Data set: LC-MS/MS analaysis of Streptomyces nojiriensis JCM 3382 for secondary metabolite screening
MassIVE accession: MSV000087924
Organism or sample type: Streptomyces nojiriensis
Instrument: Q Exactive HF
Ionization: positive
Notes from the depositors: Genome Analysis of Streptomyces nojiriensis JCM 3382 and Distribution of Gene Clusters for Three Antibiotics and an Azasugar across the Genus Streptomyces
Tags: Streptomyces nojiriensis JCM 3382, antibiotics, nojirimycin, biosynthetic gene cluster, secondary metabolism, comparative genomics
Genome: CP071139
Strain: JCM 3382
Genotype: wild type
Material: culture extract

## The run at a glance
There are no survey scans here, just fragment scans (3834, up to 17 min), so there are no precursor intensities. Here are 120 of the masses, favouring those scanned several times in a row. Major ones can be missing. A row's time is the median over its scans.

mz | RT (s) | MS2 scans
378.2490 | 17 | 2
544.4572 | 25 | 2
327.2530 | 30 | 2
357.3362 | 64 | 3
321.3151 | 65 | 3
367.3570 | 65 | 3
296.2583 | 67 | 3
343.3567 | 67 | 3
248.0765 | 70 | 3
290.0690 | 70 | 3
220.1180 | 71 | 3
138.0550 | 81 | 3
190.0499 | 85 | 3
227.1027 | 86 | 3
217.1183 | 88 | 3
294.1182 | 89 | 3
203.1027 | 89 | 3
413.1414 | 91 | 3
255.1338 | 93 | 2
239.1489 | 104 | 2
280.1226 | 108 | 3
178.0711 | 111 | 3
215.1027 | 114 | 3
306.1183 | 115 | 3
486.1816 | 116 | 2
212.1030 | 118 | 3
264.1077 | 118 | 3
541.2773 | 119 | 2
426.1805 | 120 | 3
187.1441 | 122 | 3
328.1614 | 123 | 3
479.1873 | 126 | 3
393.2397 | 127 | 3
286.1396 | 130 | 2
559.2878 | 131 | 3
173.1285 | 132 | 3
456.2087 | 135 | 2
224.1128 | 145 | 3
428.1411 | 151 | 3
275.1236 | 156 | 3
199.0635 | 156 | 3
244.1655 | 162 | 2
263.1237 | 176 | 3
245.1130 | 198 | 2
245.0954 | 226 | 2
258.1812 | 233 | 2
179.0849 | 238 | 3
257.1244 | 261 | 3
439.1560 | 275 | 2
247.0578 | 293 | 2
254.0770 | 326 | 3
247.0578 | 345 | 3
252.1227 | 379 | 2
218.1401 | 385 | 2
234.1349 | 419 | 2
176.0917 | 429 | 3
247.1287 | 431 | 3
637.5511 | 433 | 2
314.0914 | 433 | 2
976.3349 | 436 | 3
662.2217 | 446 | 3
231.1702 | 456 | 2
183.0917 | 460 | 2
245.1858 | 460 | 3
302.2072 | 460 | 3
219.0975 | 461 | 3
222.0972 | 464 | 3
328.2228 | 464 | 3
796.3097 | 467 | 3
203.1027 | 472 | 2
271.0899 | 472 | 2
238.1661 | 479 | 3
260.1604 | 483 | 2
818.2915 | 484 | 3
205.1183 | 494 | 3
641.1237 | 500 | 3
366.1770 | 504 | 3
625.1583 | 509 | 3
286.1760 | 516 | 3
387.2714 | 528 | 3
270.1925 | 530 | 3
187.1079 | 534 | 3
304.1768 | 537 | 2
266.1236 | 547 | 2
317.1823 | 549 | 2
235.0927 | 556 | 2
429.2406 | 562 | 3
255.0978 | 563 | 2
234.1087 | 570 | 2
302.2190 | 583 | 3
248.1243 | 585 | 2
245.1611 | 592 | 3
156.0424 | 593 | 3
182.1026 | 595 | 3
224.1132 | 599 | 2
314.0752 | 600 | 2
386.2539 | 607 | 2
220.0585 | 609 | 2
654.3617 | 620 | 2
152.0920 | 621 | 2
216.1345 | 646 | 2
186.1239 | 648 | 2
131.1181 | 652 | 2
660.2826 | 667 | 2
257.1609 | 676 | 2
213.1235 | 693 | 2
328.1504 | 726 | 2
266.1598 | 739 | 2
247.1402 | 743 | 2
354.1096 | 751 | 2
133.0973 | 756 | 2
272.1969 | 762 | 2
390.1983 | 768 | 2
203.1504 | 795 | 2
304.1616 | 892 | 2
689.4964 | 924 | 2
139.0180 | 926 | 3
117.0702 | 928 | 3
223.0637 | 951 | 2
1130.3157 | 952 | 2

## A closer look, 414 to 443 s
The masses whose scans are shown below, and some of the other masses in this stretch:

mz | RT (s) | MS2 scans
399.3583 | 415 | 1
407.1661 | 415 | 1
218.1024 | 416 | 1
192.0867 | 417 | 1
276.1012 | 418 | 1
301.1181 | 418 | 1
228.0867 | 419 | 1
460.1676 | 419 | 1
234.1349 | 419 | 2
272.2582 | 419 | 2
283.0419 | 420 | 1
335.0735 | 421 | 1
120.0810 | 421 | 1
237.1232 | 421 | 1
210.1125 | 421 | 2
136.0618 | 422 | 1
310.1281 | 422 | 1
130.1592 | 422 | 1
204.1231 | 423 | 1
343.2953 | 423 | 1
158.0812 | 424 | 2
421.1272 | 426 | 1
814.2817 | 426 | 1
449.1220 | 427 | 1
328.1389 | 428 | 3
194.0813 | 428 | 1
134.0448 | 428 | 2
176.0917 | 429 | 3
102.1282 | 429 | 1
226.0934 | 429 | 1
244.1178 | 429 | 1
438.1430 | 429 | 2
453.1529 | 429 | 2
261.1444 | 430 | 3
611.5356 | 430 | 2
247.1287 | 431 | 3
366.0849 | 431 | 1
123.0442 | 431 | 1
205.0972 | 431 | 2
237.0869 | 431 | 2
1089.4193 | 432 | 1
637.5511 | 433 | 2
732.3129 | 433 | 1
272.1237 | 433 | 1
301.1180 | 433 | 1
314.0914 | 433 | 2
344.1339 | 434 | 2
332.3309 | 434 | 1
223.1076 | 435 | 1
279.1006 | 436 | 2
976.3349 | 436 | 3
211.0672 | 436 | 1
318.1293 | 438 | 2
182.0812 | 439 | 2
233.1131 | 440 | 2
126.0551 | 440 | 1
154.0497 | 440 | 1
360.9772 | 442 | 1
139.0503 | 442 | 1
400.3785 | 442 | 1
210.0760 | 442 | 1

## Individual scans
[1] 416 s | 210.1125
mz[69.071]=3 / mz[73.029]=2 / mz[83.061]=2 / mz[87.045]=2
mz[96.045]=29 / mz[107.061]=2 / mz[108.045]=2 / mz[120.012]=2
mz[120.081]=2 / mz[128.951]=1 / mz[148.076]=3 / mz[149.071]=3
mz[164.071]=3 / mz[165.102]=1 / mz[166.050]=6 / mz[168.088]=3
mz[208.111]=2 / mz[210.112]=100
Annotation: C11H16NO3+; most likely C11H15NO3 as [M+H]+. No structure assigned. Confidence 0.82.
Peak formulas, by exact mass: 69.071: C5H9+ | 73.029: C3H5O2+ | 87.045: C4H7O2+ | 96.045: C5H6NO+ | 108.045: C6H6NO+ | 120.081: C8H10N+ (C3H6O3 lost) | 148.076: C9H10NO+ (C2H6O2 lost) | 164.071: C9H10NO2+ (C2H6O lost) | 166.050: C8H8NO3+ (C3H8 lost) | 210.112: C11H16NO3+ precursor

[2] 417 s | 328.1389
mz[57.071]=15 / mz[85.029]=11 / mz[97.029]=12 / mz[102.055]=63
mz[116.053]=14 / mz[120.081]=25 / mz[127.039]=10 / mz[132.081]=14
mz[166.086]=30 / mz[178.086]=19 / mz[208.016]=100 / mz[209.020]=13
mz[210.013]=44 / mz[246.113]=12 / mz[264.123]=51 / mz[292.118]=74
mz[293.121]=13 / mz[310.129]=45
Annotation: C15H22NO7+; most likely C15H21NO7 as [M+H]+. No structure assigned. Confidence 0.83.
Peak formulas, by exact mass: 57.071: C4H9+ | 85.029: C4H5O2+ | 97.029: C5H5O2+ | 102.055: C4H8NO2+ | 120.081: C8H10N+ | 127.039: C6H7O3+ | 132.081: C9H10N+ | 166.086: C9H12NO2+ | 178.086: C10H12NO2+ | 246.113: C14H16NO3+ | 264.123: C14H18NO4+ (CH2O2 + H2O lost) | 292.118: C15H18NO5+ (2 H2O lost) | 310.129: C15H20NO6+ (H2O lost)

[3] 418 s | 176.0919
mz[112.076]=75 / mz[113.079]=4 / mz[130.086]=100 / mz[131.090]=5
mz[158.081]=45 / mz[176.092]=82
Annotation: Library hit: CCNC(CCC(=O)O)C(=O)O; C7H13NO4; [M+H]+. Isomers are not excluded.
Peak formulas, by exact mass: 112.076: C6H10NO+ (CH2O2 + H2O lost) | 130.086: C6H12NO2+ (CH2O2 lost) | 158.081: C7H12NO3+ (H2O lost) | 176.092: C7H14NO4+ precursor

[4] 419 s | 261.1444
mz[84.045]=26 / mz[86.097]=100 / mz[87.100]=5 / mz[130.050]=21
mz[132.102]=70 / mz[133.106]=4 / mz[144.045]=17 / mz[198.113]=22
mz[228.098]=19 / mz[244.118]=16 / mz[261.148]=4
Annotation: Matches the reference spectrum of gamma-Glutamylleucine. Formula C11H20N2O5, ion [M+H]+, structure C(CC(N)C(=O)O)C(=O)NC(CC(C)C)C(=O)O. Isomers are not excluded. Class: Carboxylic acids and derivatives.
Peak formulas, by exact mass: 84.045: C4H6NO+ | 86.097: C5H12N+ | 130.050: C5H8NO3+ | 132.102: C6H14NO2+ | 198.113: C10H16NO3+ (CH5NO2 lost) | 244.118: C11H18NO5+ (NH3 lost) | 261.148: C11H21N2O5+ precursor

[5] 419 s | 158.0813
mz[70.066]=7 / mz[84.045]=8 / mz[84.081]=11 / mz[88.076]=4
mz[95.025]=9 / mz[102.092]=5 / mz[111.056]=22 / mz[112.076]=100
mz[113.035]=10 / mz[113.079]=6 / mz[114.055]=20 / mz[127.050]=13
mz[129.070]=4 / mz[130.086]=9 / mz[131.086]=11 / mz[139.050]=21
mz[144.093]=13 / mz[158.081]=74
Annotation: Ion formula C7H12NO3+; adduct and structure open. Confidence 1.00. Class: Carboxylic acids and derivatives.
Peak formulas, by exact mass: 70.066: C4H8N+ (C3H4O3 lost) | 84.045: C4H6NO+ (C3H6O2 lost) | 84.081: C5H10N+ (C2H2O3 lost) | 88.076: C4H10NO+ (C3H2O2 lost) | 102.092: C5H12NO+ (C2O2 lost) | 112.076: C6H10NO+ (CH2O2 lost) | 114.055: C5H8NO2+ (C2H4O lost) | 130.086: C6H12NO2+ (CO lost) | 158.081: C7H12NO3+ precursor

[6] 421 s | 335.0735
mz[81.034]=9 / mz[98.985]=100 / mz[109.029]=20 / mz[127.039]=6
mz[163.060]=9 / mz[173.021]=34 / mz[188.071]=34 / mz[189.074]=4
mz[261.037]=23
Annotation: C9H20O11P+; most likely C9H19O11P as [M+H]+. No structure assigned. Confidence 0.96. Class: Glycerophospholipids.
Peak formulas, by exact mass: 81.034: C5H5O+ | 98.985: H4O4P+ | 109.029: C6H5O2+ | 127.039: C6H7O3+ | 163.060: C6H11O5+ | 173.021: C3H10O6P+ | 261.037: C6H14O9P+ (C3H6O2 lost)
Possible structures for C9H19O11P [M+H]+ (probability): Glycerylphosphoinositol, O=P(O)(OCC(O)CO)OC1C(O)C(O)C(O)C(O)C1O, p=24% | O=P(O)(OCC(O)CO)OC1OC(CO)C(O)C(O)C1O, p=4% | O=P(O)(OC(CO)CO)OC1C(O)C(O)C(O)C(O)C1O (in silico), p=3% | not listed, p=69%

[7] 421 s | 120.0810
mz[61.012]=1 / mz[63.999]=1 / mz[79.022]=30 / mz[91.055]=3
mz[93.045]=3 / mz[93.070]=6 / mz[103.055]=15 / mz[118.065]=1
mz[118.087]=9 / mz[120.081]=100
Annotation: Ion formula C8H10N+; adduct and structure open.

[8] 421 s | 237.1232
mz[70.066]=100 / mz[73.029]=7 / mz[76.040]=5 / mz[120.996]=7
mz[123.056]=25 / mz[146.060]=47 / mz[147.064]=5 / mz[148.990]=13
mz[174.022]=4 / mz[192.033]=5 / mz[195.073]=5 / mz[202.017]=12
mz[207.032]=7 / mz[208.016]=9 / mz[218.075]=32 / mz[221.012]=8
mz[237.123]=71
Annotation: Tentative composition C12H17N2O3+. Confidence 0.76.
Peak formulas, by exact mass: 70.066: C4H8N+ | 73.029: C3H5O2+ | 76.040: C2H6NO2+ | 123.056: C6H7N2O+ | 146.060: C9H8NO+ (C3H9NO2 lost) | 237.123: C12H17N2O3+ precursor

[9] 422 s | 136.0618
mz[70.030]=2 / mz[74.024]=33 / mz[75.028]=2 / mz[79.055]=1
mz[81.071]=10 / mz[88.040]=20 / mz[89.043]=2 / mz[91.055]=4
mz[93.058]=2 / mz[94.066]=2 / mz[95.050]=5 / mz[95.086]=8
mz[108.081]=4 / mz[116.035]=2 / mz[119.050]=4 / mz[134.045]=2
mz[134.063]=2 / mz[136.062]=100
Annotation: Tentative composition C5H6N5+. This spectrum alone may not be enough to confirm it.

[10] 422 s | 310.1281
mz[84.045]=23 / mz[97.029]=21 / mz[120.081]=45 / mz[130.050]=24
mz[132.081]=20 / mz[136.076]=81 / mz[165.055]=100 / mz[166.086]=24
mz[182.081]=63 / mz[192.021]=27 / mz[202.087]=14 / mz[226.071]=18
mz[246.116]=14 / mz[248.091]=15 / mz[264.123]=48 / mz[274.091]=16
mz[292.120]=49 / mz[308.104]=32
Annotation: C15H20NO6+; most likely C15H19NO6 as [M+H]+. No structure assigned. Confidence 0.79. Class: Carboxylic acids and derivatives.
Peak formulas, by exact mass: 84.045: C4H6NO+ | 97.029: C5H5O2+ | 120.081: C8H10N+ | 130.050: C5H8NO3+ | 132.081: C9H10N+ | 136.076: C8H10NO+ | 165.055: C9H9O3+ | 166.086: C9H12NO2+ | 182.081: C9H12NO3+ | 202.087: C12H12NO2+ | 226.071: C10H12NO5+ (C5H8O lost) | 264.123: C14H18NO4+ (CH2O2 lost)
Possible structures for C15H19NO6 [M+H]+ (probability): O=C(O)CCCCC(=O)NC(Cc1ccc(O)cc1)C(=O)O (in silico), p=6% | CC(CC(=O)O)CC(=O)NC(Cc1ccc(O)cc1)C(=O)O (in silico), p=4% | not listed, p=90%

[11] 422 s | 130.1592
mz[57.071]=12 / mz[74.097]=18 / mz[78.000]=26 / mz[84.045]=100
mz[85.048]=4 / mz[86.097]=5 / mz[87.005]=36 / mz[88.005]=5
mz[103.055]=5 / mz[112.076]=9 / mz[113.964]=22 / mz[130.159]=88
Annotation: Ion formula C8H20N+; adduct and structure open. Much of the strong signal is not assigned to this ion.

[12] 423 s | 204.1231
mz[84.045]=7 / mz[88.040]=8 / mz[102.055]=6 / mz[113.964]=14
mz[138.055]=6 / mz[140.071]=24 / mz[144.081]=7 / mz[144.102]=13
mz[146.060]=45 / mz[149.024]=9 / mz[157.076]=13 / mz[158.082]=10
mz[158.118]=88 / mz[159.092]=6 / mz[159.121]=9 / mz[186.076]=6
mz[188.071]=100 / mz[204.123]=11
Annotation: Ion formula C9H18NO4+; adduct and structure open. Much of the strong signal is not assigned to this ion.

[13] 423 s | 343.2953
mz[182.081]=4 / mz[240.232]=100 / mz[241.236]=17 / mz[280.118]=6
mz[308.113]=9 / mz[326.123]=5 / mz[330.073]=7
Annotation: Ion formula C19H39N2O3+; adduct and structure open. Confidence 1.00.
Peak formulas, by exact mass: 240.232: C15H30NO+

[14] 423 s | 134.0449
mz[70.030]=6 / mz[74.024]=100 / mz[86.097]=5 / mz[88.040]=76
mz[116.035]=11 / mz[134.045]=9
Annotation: [M+H]+ of C4H7NO4; probably Aspartic acid, NC(CC(=O)O)C(=O)O or a near isomer. Confidence 0.85. Class: Carboxylic acids and derivatives.
Peak formulas, by exact mass: 70.030: C3H4NO+ (CH2O2 + H2O lost) | 74.024: C2H4NO2+ (C2H4O2 lost) | 88.040: C3H6NO2+ (CH2O2 lost) | 116.035: C4H6NO3+ (H2O lost) | 134.045: C4H8NO4+ precursor
Possible structures for C4H7NO4 [M+H]+ (probability): Aspartic acid, NC(CC(=O)O)C(=O)O, p=48% | not listed, p=52%

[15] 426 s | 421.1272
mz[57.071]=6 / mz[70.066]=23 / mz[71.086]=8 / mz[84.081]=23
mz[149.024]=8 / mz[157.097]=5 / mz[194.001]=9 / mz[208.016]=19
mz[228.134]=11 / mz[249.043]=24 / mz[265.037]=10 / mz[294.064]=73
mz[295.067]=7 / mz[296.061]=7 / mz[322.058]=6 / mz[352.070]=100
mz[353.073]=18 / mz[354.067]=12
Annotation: Level 3: related to the [M+H]+ ion of a known compound, Cn1cc(C2=NC(C)(C(=O)NC(C(=O)O)C3CCCN3)CO2)c2c(O)cc(Cl)cc21, with -CH2 (-14.0157 Da). That gives C19H21ClN4O5 ([M+H]+). Probably one CH2 fewer (demethylated form or lower homolog); the site is not known. Treat the relationship as a lead only.
Peak formulas, by exact mass: 70.066: C4H8N+ | 84.081: C5H10N+ | 157.097: C7H13N2O2+ | 194.001: C9H5ClNO2+ | 208.016: C10H7ClNO2+ | 228.134: C10H18N3O3+ | 249.043: C12H10ClN2O2+ | 294.064: C13H13ClN3O3+ | 352.070: C15H15ClN3O5+ (C4H7N lost)

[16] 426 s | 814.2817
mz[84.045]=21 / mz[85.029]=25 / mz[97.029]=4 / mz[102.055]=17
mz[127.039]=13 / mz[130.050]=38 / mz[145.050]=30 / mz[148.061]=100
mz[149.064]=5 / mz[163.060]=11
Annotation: Small ions: 148.061 C5H10NO4+, 145.050 C6H9O4+, 130.050 C5H8NO3+, 127.039 C6H7O3+, 102.055 C4H8NO2+, 85.029 C4H5O2+, 84.045 C4H6NO+. Possible markers: 84.045 (glutamate or glutamine fragment). Formula: undetermined. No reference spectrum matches.

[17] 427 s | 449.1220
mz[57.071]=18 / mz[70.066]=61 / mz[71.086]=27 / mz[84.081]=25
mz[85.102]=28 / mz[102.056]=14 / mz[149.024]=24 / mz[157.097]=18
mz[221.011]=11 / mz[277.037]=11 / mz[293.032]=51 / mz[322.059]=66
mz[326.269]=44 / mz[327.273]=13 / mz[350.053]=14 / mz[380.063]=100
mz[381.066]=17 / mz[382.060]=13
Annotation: Tentative composition C20H22ClN4O6+. Confidence 0.59.
Peak formulas, by exact mass: 57.071: C4H9+ | 70.066: C4H8N+ | 71.086: C5H11+ | 84.081: C5H10N+ | 85.102: C6H13+ | 102.056: C4H8NO2+ | 157.097: C7H13N2O2+ | 221.011: C10H6ClN2O2+ | 277.037: C13H10ClN2O3+ | 293.032: C13H10ClN2O4+ | 322.059: C14H13ClN3O4+ | 382.060: C19H13ClN3O4+

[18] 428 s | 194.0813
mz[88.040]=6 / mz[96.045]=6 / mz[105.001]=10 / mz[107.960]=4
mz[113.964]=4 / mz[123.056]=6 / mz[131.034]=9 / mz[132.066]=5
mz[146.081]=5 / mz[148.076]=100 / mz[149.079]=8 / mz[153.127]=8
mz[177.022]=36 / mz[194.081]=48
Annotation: C10H12NO3+; most likely C10H11NO3 as [M+H]+. No structure assigned. Confidence 0.82.
Peak formulas, by exact mass: 88.040: C3H6NO2+ | 96.045: C5H6NO+ (C5H6O2 lost) | 148.076: C9H10NO+ (CH2O2 lost) | 194.081: C10H12NO3+ precursor

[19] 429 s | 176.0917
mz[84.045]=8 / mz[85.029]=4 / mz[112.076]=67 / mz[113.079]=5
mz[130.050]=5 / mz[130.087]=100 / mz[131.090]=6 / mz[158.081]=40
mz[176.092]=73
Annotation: C7H13NO4, [M+H]+, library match (level 2). SMILES CCNC(CCC(=O)O)C(=O)O Stereochemistry is not determined.
Peak formulas, by exact mass: 84.045: C4H6NO+ (C3H8O3 lost) | 85.029: C4H5O2+ (C3H9NO2 lost) | 112.076: C6H10NO+ (CH2O2 + H2O lost) | 130.050: C5H8NO3+ (C2H6O lost) | 130.087: C6H12NO2+ (CH2O2 lost) | 158.081: C7H12NO3+ (H2O lost) | 176.092: C7H14NO4+ precursor

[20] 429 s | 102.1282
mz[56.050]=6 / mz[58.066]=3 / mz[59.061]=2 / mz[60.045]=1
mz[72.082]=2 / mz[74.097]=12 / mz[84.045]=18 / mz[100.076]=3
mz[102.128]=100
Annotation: Ion formula C6H16N+; adduct and structure open.

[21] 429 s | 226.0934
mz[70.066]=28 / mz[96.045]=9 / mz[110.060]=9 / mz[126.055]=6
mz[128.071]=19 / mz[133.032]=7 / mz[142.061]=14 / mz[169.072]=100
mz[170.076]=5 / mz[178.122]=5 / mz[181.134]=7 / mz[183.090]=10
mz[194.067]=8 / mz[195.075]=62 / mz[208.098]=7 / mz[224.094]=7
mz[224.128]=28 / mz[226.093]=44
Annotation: C8H12N5O3+; most likely C8H11N5O3 as [M+H]+. No structure assigned. Confidence 0.84.
Peak formulas, by exact mass: 70.066: C4H8N+ | 96.045: C5H6NO+ | 110.060: C6H8NO+ | 126.055: C6H8NO2+ | 128.071: C6H10NO2+ (C2H2N4O lost) | 142.061: C5H8N3O2+ (C3H4N2O lost) | 169.072: C6H9N4O2+ (C2H3NO lost) | 194.067: C7H8N5O2+ (CH4O lost) | 195.075: C7H9N5O2+• | 226.093: C8H12N5O3+ precursor

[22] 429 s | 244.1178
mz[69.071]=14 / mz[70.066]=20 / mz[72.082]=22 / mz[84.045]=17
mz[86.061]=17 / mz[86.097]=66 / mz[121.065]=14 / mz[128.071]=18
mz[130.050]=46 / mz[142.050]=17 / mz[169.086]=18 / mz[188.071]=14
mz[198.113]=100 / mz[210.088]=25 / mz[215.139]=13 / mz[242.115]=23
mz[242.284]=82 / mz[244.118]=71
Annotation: C11H18NO5+; most likely C11H17NO5 as [M+H]+. No structure assigned. Confidence 0.84. Class: Carboxylic acids and derivatives.
Peak formulas, by exact mass: 69.071: C5H9+ | 70.066: C4H8N+ | 72.082: C4H10N+ | 84.045: C4H6NO+ | 86.061: C4H8NO+ | 86.097: C5H12N+ | 121.065: C8H9O+ | 128.071: C6H10NO2+ | 130.050: C5H8NO3+ | 142.050: C6H8NO3+ | 169.086: C9H13O3+ (C2H5NO2 lost) | 198.113: C10H16NO3+ (CH2O2 lost) | 244.118: C11H18NO5+ precursor

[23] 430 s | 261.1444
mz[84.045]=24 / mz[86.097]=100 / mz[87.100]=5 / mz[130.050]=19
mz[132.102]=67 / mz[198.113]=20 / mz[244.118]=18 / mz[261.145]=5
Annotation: [M+H]+ of gamma-Glutamylleucine (C11H20N2O5); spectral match. CC(C)CC(NC(=O)CCC(N)C(=O)O)C(=O)O Regioisomers cannot be ruled out by MS2.
Peak formulas, by exact mass: 84.045: C4H6NO+ | 86.097: C5H12N+ | 130.050: C5H8NO3+ | 132.102: C6H14NO2+ | 198.113: C10H16NO3+ (CH5NO2 lost) | 244.118: C11H18NO5+ (NH3 lost) | 261.145: C11H21N2O5+ precursor

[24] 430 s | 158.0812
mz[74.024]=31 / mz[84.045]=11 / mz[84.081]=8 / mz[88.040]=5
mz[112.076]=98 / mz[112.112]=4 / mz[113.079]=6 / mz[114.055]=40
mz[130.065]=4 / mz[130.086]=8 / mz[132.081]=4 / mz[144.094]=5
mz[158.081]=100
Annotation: Ion formula C7H12NO3+; adduct and structure open. Confidence 0.99.
Peak formulas, by exact mass: 74.024: C2H4NO2+ (C5H8O lost) | 84.045: C4H6NO+ (C3H6O2 lost) | 84.081: C5H10N+ (C2H2O3 lost) | 88.040: C3H6NO2+ (C4H6O lost) | 112.076: C6H10NO+ (CH2O2 lost) | 114.055: C5H8NO2+ (C2H4O lost) | 130.086: C6H12NO2+ (CO lost) | 158.081: C7H12NO3+ precursor

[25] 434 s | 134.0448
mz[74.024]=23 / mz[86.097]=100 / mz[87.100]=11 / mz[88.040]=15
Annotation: Ion formula C4H8NO4+; adduct and structure open. A better scan would help confirm this. Much of the strong signal is not assigned to this ion.

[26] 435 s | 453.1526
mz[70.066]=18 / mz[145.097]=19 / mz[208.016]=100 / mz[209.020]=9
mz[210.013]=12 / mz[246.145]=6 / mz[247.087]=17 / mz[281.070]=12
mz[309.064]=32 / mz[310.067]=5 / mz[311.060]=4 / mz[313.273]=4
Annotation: Tentative composition C20H26ClN4O6+. This ion alone may not settle the call. Confidence 0.51.
Peak formulas, by exact mass: 70.066: C4H8N+ | 145.097: C6H13N2O2+ | 208.016: C10H7ClNO2+ | 246.145: C10H20N3O4+ | 247.087: C16H11N2O+ | 281.070: C13H14ClN2O3+ | 309.064: C14H14ClN2O4+

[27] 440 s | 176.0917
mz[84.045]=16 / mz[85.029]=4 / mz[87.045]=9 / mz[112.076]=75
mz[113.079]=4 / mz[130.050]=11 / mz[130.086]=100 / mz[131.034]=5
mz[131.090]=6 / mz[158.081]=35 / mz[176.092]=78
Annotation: [M+H]+ of C7H13NO4; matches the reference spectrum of CCNC(CCC(=O)O)C(=O)O. Stereochemistry is not determined.
Peak formulas, by exact mass: 84.045: C4H6NO+ (C3H8O3 lost) | 85.029: C4H5O2+ (C3H9NO2 lost) | 112.076: C6H10NO+ (CH2O2 + H2O lost) | 130.050: C5H8NO3+ (C2H6O lost) | 130.086: C6H12NO2+ (CH2O2 lost) | 131.034: C5H7O4+ (C2H7N lost) | 158.081: C7H12NO3+ (H2O lost) | 176.092: C7H14NO4+ precursor

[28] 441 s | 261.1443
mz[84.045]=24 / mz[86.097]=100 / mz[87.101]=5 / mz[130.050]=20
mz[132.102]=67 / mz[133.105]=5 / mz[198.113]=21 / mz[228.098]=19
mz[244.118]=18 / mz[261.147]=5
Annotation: Putatively gamma-Glutamylleucine (C11H20N2O5, [M+H]+): CC(C)CC(NC(=O)CCC(N)C(=O)O)C(=O)O No standard was run, so an isomer is possible.
Peak formulas, by exact mass: 84.045: C4H6NO+ | 86.097: C5H12N+ | 130.050: C5H8NO3+ | 132.102: C6H14NO2+ | 198.113: C10H16NO3+ (CH5NO2 lost) | 244.118: C11H18NO5+ (NH3 lost) | 261.147: C11H21N2O5+ precursor

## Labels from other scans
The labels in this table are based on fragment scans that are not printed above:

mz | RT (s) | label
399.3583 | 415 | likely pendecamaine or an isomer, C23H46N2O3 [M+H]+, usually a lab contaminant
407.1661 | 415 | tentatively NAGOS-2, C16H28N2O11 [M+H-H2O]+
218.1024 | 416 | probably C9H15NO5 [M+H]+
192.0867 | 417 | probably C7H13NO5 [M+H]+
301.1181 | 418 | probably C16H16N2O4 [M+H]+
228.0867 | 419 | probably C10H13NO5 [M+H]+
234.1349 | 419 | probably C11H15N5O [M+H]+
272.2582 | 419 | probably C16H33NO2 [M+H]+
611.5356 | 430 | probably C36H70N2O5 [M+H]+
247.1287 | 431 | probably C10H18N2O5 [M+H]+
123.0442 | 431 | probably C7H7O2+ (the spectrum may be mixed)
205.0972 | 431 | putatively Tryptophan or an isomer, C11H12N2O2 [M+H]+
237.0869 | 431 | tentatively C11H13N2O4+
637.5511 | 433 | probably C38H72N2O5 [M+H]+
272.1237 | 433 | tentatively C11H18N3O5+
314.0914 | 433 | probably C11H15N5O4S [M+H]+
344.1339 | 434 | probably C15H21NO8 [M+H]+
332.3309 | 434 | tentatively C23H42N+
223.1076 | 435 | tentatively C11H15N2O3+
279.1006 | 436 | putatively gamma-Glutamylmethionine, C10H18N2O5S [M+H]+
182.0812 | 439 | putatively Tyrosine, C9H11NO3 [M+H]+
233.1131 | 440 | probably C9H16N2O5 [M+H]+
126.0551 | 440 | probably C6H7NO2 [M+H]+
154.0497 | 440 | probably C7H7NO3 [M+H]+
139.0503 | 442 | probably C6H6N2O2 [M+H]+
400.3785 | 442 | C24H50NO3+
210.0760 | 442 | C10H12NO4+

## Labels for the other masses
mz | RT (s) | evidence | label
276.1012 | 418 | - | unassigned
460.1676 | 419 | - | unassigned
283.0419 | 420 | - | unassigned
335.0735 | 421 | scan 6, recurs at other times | probably C9H19O11P [M+H]+ (perhaps background, or a peak's tail)
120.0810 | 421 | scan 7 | probably C8H10N+
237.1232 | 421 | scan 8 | tentatively C12H17N2O3+
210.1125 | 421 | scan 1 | probably C11H15NO3 [M+H]+
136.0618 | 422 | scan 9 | tentatively C5H6N5+
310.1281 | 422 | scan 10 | probably C15H19NO6 [M+H]+
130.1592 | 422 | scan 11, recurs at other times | probably C8H20N+ (the spectrum may be mixed) (perhaps background, or a peak's tail)
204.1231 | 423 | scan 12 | probably C9H18NO4+ (the spectrum may be mixed)
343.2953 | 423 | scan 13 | C19H39N2O3+
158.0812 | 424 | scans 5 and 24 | C7H12NO3+
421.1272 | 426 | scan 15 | probably C19H21ClN4O5 [M+H]+
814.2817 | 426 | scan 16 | unassigned
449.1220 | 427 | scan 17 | tentatively C20H22ClN4O6+
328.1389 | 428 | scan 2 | probably C15H21NO7 [M+H]+
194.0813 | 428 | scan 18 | probably C10H11NO3 [M+H]+
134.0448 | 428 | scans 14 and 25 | likely Aspartic acid or an isomer, C4H7NO4 [M+H]+
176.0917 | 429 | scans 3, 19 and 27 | putatively CCNC(CCC(=O)O)C(=O)O, C7H13NO4 [M+H]+
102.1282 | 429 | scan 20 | probably C6H16N+
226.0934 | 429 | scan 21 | probably C8H11N5O3 [M+H]+
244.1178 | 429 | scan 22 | probably C11H17NO5 [M+H]+
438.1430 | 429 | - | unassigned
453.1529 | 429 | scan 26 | tentatively C20H26ClN4O6+
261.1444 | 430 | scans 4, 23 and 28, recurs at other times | putatively gamma-Glutamylleucine or an isomer, C11H20N2O5 [M+H]+ (perhaps background, or a peak's tail)
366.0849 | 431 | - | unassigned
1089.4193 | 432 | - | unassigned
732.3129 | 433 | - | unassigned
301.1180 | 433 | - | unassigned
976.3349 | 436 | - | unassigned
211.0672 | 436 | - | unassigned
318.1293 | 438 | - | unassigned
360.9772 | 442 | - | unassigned